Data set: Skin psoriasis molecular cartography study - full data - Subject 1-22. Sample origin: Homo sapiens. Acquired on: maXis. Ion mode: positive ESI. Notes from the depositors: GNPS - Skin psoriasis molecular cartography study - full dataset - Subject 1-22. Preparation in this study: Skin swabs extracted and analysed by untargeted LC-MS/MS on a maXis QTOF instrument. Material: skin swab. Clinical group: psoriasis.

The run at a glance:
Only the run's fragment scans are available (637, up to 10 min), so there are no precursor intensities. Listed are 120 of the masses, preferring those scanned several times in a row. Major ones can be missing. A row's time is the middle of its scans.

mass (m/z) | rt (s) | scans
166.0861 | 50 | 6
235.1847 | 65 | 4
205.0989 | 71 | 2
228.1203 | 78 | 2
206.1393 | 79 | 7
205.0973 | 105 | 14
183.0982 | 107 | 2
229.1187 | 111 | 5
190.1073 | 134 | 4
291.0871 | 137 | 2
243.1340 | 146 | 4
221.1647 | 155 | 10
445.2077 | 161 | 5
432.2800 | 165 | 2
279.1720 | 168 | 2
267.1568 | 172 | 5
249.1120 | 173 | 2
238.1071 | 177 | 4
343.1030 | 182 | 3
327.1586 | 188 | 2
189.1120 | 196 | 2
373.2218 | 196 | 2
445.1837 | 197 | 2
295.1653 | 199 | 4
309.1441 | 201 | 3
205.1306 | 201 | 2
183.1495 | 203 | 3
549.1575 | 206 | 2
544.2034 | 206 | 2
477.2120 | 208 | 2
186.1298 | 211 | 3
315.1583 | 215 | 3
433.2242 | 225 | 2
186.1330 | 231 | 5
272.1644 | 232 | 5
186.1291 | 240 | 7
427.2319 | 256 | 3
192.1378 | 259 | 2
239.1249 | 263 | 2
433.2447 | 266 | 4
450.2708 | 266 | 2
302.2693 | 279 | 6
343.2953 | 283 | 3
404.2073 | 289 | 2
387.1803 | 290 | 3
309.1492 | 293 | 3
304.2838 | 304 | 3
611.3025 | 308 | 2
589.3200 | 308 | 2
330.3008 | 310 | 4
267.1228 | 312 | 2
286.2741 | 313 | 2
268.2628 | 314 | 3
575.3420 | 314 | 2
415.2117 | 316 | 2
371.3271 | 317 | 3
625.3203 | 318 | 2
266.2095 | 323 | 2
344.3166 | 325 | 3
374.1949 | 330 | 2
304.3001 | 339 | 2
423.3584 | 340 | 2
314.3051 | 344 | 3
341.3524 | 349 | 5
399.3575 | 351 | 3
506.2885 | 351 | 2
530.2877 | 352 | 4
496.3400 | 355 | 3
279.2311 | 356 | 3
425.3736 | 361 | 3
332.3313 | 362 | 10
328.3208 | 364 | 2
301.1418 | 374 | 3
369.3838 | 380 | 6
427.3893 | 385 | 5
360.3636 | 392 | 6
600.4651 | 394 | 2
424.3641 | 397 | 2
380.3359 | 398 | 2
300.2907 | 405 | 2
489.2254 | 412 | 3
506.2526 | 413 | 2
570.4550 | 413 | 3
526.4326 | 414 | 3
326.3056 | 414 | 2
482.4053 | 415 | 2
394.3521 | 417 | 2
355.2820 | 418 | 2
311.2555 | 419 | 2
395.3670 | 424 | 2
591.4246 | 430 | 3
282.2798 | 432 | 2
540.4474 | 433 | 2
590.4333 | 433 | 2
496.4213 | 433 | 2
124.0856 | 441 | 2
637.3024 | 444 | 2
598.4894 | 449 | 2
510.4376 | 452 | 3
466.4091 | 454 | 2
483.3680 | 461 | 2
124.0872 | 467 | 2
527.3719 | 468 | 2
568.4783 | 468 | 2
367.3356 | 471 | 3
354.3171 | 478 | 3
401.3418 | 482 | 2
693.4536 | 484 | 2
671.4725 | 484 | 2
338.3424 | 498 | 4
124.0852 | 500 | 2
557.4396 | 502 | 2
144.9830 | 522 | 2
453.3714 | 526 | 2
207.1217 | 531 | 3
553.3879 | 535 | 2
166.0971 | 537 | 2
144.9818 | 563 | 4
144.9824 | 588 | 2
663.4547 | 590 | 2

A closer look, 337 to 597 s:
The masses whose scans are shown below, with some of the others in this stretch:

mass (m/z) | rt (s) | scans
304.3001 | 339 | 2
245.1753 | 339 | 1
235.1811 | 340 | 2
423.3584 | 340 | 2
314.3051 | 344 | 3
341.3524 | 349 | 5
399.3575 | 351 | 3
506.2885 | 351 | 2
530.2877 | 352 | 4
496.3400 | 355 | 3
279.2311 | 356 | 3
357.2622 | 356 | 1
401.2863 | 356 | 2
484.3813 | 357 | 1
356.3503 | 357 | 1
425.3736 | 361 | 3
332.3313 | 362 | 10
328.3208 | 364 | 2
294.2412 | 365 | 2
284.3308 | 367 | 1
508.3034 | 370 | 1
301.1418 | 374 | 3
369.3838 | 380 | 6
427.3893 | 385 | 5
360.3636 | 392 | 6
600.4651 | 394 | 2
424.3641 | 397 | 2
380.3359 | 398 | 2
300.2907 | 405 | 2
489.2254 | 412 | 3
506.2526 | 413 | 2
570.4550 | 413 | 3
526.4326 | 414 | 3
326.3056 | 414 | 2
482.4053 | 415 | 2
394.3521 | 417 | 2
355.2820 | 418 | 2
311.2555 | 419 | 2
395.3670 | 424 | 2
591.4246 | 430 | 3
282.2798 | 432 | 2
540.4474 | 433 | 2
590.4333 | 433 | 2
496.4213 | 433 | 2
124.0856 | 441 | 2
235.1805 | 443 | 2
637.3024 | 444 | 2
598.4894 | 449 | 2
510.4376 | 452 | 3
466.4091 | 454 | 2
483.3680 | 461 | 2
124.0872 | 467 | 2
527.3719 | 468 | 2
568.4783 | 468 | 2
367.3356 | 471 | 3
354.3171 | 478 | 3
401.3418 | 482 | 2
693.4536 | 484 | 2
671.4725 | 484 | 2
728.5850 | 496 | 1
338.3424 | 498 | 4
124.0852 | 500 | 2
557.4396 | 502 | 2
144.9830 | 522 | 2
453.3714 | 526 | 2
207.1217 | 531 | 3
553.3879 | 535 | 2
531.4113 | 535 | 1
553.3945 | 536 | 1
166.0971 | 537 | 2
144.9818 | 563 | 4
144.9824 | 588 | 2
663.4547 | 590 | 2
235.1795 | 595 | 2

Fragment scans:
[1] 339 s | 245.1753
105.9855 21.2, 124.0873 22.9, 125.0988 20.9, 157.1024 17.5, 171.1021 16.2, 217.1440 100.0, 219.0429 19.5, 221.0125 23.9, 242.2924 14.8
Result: [M+H]+ of C13H24O4; best candidate, uncertain: Diethyl azelate, CCOC(=O)CCCCCCCC(=O)OCC. This scan alone may not settle the call.
Assigned peaks: 171.1021 C9H15O3+ (C4H10O lost) | 217.1440 C11H21O4+ (C2H4 lost)
Candidates for C13H24O4 [M+H]+, with the chance of each: Diethyl azelate, CCOC(=O)CCCCCCCC(=O)OCC: 59% | not listed: 41%

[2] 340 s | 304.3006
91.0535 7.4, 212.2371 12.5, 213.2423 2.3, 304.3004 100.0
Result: Benzododecinium, CCCCCCCCCCCC[N+](C)(C)Cc1ccccc1 or a close isomer (C21H38N, [M]+). Likely class: Benzene and substituted derivatives.
Assigned peaks: 91.0535 C7H7+ | 212.2371 C14H30N+ (C7H8 lost) | 304.3004 C21H38N+ precursor

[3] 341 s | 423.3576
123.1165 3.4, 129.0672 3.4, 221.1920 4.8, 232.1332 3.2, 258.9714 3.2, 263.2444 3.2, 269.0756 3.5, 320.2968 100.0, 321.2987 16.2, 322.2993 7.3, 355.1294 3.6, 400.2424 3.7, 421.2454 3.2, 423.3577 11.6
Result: Best ion formula, uncertain: C25H47N2O3+. This scan alone may not settle the call.
Assigned peaks: 320.2968 C21H38NO+ (C4H9NO2 lost) | 423.3577 C25H47N2O3+ precursor
Candidates for C25H46N2O3 [M+H]+, with the chance of each: CCCCCC=CCC=CCCCCCCCC(=O)NCCC[N+](C)(C)CC(=O)[O-]: 28% | not listed: 72%

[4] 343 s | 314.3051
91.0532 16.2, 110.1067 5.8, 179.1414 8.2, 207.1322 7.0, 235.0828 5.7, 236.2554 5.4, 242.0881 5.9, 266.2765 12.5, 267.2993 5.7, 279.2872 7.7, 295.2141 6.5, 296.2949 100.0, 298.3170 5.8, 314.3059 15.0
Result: Ion formula C19H40NO2+; adduct and structure open.
Assigned peaks: 91.0532 C7H7+ | 296.2949 C19H38NO+ (H2O lost) | 314.3059 C19H40NO2+ precursor
Candidates for C19H39NO2 [M+H]+, with the chance of each: 2-(methylamino)octadec-4-ene-1,3-diol, CCCCCCCCCCCCCC=CC(O)C(CO)NC: 4% | 19-aminononadecanoic acid, NCCCCCCCCCCCCCCCCCCC(=O)O: 3% | not listed: 93%

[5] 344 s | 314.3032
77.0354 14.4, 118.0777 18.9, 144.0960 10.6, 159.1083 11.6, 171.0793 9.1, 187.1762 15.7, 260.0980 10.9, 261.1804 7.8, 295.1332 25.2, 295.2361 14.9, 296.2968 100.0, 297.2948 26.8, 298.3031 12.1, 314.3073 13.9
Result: Ion formula C19H40NO2+; adduct and structure open. This scan alone may not settle the call.

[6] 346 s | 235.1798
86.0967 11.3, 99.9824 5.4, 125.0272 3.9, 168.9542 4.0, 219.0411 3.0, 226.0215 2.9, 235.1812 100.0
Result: Best ion formula, uncertain: C14H23N2O+.

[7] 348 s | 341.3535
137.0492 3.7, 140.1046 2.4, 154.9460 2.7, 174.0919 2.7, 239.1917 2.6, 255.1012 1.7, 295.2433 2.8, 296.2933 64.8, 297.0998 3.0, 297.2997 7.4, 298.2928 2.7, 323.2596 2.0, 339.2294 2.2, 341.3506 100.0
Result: C21H45N2O+; most likely C21H44N2O as [M+H]+. No structure assigned. Likely class: Fatty Acyls. This scan alone may not settle the call.
Assigned peaks: 296.2933 C19H38NO+ (C2H7N lost) | 341.3506 C21H45N2O+ precursor
Candidates for C21H44N2O [M+H]+, with the chance of each: N-[3-(dimethylamino)propyl]hexadecanamide, CCCCCCCCCCCCCCCC(=O)NCCCN(C)C: 42% | N-[2-(dimethylamino)ethyl]heptadecanamide, CCCCCCCCCCCCCCCCC(=O)NCCN(C)C: 4% | not listed: 54%

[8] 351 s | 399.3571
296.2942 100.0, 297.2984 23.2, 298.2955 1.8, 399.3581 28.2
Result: Likely pendecamaine, CCCCCCCCCCCCCCCC(=O)NCCC[N+](C)(C)CC(=O)[O-] or a close isomer (C23H46N2O3, [M+H]+). Likely class: Carboxylic acids and derivatives.
Assigned peaks: 296.2942 C19H38NO+ (C4H9NO2 lost) | 399.3581 C23H47N2O3+ precursor

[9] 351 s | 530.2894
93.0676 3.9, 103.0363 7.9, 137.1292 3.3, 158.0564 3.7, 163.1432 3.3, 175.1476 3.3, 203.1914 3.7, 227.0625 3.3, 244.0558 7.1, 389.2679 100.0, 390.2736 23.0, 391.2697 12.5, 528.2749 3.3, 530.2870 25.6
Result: Ion formula C26H45NO8P+; adduct and structure open. Likely class: Glycerophospholipids.
Assigned peaks: 389.2679 C24H37O4+ (C2H8NO4P lost) | 530.2870 C26H45NO8P+ precursor

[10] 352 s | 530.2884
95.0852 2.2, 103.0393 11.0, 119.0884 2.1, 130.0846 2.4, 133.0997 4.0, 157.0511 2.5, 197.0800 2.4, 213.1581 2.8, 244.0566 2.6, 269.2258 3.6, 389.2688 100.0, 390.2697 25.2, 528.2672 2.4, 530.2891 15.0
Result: Ion formula C26H45NO8P+; adduct and structure open. Likely class: Glycerophospholipids.
Assigned peaks: 103.0393 C4H7O3+ | 389.2688 C24H37O4+ (C2H8NO4P lost) | 530.2891 C26H45NO8P+ precursor

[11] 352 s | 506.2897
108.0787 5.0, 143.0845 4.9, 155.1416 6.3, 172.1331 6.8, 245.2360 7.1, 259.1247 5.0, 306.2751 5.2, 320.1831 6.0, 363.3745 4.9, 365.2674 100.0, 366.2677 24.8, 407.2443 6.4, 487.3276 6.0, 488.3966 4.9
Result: Best ion formula, uncertain: C24H45NO8P+. This scan alone may not settle the call.
Assigned peaks: 143.0845 C11H11+ | 172.1331 C9H18NO2+ | 365.2674 C22H37O4+ (C2H8NO4P lost)

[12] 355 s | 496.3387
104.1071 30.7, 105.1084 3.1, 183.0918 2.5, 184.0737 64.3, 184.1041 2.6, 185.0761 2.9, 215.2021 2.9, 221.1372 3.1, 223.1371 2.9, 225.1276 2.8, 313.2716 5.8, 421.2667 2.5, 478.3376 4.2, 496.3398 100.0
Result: lysophosphatidylcholine; LPC 16:0; C24H50NO7P; [M+H]+.
Assigned peaks: 104.1071 C5H14NO+ | 184.0737 C5H15NO4P+ | 225.1276 C16H17O+ | 313.2716 C19H37O3+ (C5H14NO4P lost) | 496.3398 C24H51NO7P+ precursor

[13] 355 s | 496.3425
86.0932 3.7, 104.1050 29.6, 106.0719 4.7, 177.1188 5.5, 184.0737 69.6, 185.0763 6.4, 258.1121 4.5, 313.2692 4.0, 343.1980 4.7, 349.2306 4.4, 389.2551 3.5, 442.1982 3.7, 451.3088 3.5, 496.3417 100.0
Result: Ion formula C24H51NO7P+; adduct and structure open. Likely class: Glycerophospholipids.
Assigned peaks: 184.0737 C5H15NO4P+ | 496.3417 C24H51NO7P+ precursor

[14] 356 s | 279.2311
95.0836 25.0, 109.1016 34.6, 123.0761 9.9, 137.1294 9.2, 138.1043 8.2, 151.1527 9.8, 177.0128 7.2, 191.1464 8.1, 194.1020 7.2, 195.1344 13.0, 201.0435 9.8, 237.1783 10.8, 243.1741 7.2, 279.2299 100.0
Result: Ion formula C18H31O2+; adduct and structure open. This scan alone may not settle the call.

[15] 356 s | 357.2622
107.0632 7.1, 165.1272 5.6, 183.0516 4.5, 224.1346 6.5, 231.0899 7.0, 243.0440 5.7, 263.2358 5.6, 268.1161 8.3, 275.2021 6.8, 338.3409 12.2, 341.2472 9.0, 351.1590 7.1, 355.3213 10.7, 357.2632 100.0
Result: Ion formula C18H38NaO5+; adduct and structure open. Another ion of the same compound would help confirm this.

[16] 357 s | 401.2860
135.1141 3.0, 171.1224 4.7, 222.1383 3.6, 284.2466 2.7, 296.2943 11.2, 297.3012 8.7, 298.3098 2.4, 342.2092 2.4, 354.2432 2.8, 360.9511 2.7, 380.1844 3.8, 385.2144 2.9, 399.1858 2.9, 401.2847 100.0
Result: Best ion formula, uncertain: C20H42NaO6+. Another ion of the same compound would help confirm this.

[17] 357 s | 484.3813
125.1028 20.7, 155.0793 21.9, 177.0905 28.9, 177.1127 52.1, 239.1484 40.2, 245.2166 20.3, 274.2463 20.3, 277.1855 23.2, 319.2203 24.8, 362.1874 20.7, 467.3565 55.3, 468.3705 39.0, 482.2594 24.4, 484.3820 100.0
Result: Ion formula C24H54NO8+; adduct and structure open. This scan alone may not settle the call.

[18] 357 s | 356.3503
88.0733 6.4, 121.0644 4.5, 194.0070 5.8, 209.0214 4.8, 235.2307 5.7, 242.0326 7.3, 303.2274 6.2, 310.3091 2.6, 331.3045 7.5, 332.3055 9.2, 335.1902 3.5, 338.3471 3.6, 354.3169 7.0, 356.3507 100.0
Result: Best ion formula, uncertain: C22H46NO2+. This scan alone may not settle the call.

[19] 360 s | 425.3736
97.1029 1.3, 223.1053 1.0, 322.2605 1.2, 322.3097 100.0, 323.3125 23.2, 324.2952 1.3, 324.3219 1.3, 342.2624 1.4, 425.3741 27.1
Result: Tentatively CCCCCCCCC=CCCCCCCCC(=O)NCCC[N+](C)(C)CC(=O)[O-] or a related isomer (C25H48N2O3, [M+H]+).
Assigned peaks: 322.3097 C21H40NO+ (C4H9NO2 lost) | 425.3741 C25H49N2O3+ precursor

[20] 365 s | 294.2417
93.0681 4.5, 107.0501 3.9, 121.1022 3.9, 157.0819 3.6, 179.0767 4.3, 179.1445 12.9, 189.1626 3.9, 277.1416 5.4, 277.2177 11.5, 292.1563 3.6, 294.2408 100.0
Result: Best ion formula, uncertain: C18H32NO2+.

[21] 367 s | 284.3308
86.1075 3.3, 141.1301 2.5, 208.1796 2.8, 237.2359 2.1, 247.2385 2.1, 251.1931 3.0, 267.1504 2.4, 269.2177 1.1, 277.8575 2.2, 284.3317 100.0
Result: Best ion formula, uncertain: C19H42N+.

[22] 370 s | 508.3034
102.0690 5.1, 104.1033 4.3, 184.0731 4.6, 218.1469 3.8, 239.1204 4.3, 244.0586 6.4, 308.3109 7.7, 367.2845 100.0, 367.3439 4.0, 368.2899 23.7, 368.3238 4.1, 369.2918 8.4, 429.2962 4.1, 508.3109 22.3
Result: Best ion formula, uncertain: C24H47NO8P+. Likely class: Glycerophospholipids.
Assigned peaks: 184.0731 C5H15NO4P+ | 367.2845 C22H39O4+ (C2H8NO4P lost)

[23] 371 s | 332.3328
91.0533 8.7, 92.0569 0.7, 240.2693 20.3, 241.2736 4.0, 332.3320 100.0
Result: Benzyl-dimethyl-tetradecylammonium, CCCCCCCCCCCCCC[N+](C)(C)Cc1ccccc1 or a close isomer (C23H42N, [M]+). Likely class: Benzene and substituted derivatives.
Assigned peaks: 91.0533 C7H7+ | 240.2693 C16H34N+ (C7H8 lost) | 332.3320 C23H42N+ precursor

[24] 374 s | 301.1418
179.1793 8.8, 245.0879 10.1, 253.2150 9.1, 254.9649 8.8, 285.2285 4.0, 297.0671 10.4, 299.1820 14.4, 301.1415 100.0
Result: Best ion formula, uncertain: C16H22NaO4+. This scan alone may not settle the call.

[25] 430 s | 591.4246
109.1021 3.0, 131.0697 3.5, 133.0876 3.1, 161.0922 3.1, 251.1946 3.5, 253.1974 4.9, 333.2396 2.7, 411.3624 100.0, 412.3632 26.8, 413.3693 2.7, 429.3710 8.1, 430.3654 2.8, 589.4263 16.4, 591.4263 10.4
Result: C35H59O7+; most likely C35H58O7 as [M+H]+. No structure assigned.
Assigned peaks: 411.3624 C29H47O+ (C6H12O6 lost) | 429.3710 C29H49O2+ (C6H10O5 lost) | 591.4263 C35H59O7+ precursor
Candidates for C35H58O7 [M+H]+, with the chance of each: CCC(CCC(C)C1CCC2C3C(=O)C=C4CC(OC5OC(CO)C(O)C(O)C5O)CCC4(C)C3CCC12C)C(C)C: 47% | not listed: 53%

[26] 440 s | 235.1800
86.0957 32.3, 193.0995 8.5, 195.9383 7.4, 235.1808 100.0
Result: C14H23N2O+; most likely C14H22N2O as [M+H]+. No structure assigned.
Assigned peaks: 86.0957 C5H12N+ (C9H11NO lost) | 235.1808 C14H23N2O+ precursor

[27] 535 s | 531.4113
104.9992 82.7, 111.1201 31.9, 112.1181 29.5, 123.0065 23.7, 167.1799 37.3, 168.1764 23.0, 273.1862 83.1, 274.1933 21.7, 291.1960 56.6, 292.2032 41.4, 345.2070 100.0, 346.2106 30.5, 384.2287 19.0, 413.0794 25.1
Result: Best ion formula, uncertain: C30H59O5S+. Likely class: Carboxylic acids and derivatives.
Assigned peaks: 104.9992 C3H5O2S+ | 167.1799 C12H23+ | 274.1933 C18H26O2+• | 291.1960 C18H27O3+ | 292.2032 C18H28O3+• | 345.2070 C18H33O4S+ (C12H26O lost)
Candidates for C30H58O5S [M+H]+, with the chance of each: Didodecyl 3,3'-sulphinylbispropionate, CCCCCCCCCCCCOC(=O)CC[S+]([O-])CCC(=O)OCCCCCCCCCCCC: 21% | CCCCCCCCCCCCOC(=O)CCSCCC(=O)OCCCCCCC(O)CCCCC: 6% | not listed: 73%

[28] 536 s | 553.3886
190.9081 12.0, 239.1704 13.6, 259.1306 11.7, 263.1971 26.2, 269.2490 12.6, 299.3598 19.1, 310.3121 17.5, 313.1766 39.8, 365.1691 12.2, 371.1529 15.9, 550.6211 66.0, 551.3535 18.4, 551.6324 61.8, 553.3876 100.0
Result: Best ion formula, uncertain: C33H54NaO5+. This scan alone may not settle the call. Much of the strong signal is not assigned to this ion.

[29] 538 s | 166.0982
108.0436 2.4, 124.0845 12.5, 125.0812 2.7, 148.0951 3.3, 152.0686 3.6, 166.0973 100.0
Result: Best ion formula, uncertain: C8H12N3O+. This scan alone may not settle the call.

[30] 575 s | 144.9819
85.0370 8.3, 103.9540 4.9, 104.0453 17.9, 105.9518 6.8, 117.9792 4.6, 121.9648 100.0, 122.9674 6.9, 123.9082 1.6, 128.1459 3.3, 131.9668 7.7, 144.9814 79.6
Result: Reads as inorganic or metal-containing ion.

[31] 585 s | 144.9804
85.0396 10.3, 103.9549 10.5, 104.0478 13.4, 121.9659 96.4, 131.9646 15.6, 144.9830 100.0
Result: Reads as inorganic or metal-containing ion.

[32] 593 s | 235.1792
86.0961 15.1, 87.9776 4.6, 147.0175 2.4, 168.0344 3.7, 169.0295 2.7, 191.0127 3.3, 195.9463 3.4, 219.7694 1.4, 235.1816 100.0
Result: Best ion formula, uncertain: C14H23N2O+.

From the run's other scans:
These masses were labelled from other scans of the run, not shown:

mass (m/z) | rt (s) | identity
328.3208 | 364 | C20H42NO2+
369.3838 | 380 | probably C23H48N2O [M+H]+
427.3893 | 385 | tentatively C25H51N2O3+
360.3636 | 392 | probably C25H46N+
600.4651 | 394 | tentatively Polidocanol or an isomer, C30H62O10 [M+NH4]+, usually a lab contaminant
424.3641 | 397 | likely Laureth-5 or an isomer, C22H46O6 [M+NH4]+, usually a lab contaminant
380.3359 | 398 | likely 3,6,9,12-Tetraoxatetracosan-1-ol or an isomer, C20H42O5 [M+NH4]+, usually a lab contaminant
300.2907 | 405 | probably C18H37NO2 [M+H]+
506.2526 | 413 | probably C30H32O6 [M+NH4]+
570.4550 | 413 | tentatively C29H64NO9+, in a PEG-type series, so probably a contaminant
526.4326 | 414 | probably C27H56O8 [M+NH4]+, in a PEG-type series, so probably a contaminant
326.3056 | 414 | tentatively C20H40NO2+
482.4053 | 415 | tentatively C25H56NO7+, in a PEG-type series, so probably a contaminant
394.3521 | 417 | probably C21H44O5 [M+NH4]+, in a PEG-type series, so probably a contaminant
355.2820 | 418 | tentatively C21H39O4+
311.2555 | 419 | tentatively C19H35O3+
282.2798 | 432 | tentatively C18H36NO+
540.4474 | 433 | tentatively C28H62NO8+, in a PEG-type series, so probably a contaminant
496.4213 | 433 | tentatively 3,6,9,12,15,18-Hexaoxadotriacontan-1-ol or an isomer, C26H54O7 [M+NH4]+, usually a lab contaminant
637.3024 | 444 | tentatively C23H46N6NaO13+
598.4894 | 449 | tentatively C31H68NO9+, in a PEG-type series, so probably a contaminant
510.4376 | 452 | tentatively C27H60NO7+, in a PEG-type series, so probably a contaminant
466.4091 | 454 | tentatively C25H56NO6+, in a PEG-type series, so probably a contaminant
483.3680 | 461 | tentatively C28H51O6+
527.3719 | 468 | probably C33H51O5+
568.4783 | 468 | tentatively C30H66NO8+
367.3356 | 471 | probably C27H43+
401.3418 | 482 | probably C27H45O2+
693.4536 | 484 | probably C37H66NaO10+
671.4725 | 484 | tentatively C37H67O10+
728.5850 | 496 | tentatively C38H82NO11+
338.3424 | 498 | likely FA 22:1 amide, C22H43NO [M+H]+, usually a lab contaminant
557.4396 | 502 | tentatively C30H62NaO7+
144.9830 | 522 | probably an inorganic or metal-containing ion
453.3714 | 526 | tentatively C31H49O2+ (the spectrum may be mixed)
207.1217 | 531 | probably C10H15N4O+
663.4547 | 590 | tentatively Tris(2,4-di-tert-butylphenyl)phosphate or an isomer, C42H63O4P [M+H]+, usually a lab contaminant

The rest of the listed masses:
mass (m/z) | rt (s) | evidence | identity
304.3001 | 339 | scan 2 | Benzododecinium or an isomer, C21H38N [M]+, usually a lab contaminant
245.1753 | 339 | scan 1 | tentatively Diethyl azelate, C13H24O4 [M+H]+, usually a lab contaminant
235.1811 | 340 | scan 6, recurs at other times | tentatively C14H23N2O+ (perhaps background, or a peak's tail)
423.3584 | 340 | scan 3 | tentatively C25H47N2O3+
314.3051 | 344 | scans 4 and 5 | C19H40NO2+
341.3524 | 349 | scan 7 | probably C21H44N2O [M+H]+
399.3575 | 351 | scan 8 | likely pendecamaine or an isomer, C23H46N2O3 [M+H]+, usually a lab contaminant
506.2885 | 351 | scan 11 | tentatively C24H45NO8P+
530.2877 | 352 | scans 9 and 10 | C26H45NO8P+
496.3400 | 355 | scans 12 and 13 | LPC 16:0, C24H50NO7P [M+H]+
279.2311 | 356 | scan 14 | probably C18H31O2+
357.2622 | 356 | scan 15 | probably C18H38NaO5+
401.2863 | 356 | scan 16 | tentatively C20H42NaO6+
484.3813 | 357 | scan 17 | probably C24H54NO8+
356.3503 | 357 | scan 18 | tentatively C22H46NO2+
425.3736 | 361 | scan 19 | tentatively CCCCCCCCC=CCCCCCCCC(=O)NCCC[N+](C)(C)CC(=O)[O-] or an isomer, C25H48N2O3 [M+H]+, usually a lab contaminant
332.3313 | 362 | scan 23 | Benzyl-dimethyl-tetradecylammonium or an isomer, C23H42N [M]+, usually a lab contaminant
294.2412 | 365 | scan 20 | tentatively C18H32NO2+
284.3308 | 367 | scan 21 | tentatively C19H42N+
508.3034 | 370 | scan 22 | tentatively C24H47NO8P+
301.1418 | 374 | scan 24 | tentatively C16H22NaO4+
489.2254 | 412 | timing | probably [M+H]+ of the molecule that gives 506.2526 (C30H32O6)
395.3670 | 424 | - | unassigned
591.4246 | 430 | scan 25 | probably C35H58O7 [M+H]+
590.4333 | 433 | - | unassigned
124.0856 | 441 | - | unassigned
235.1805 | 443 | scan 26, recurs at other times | probably C14H22N2O [M+H]+ (perhaps background, or a peak's tail)
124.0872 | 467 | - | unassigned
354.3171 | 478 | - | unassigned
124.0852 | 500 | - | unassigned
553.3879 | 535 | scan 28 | tentatively C33H54NaO5+ (the spectrum may be mixed)
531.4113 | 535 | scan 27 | tentatively C30H59O5S+
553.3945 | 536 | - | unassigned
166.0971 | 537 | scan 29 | tentatively C8H12N3O+
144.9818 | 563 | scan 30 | probably an inorganic or metal-containing ion
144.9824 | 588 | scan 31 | probably an inorganic or metal-containing ion
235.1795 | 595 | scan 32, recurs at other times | tentatively C14H23N2O+ (perhaps background, or a peak's tail)

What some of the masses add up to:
- At 413 s, 2 masses probably come from one molecule, C30H32O6: 506.2526 [M+NH4]+ and 489.2254 [M+H]+.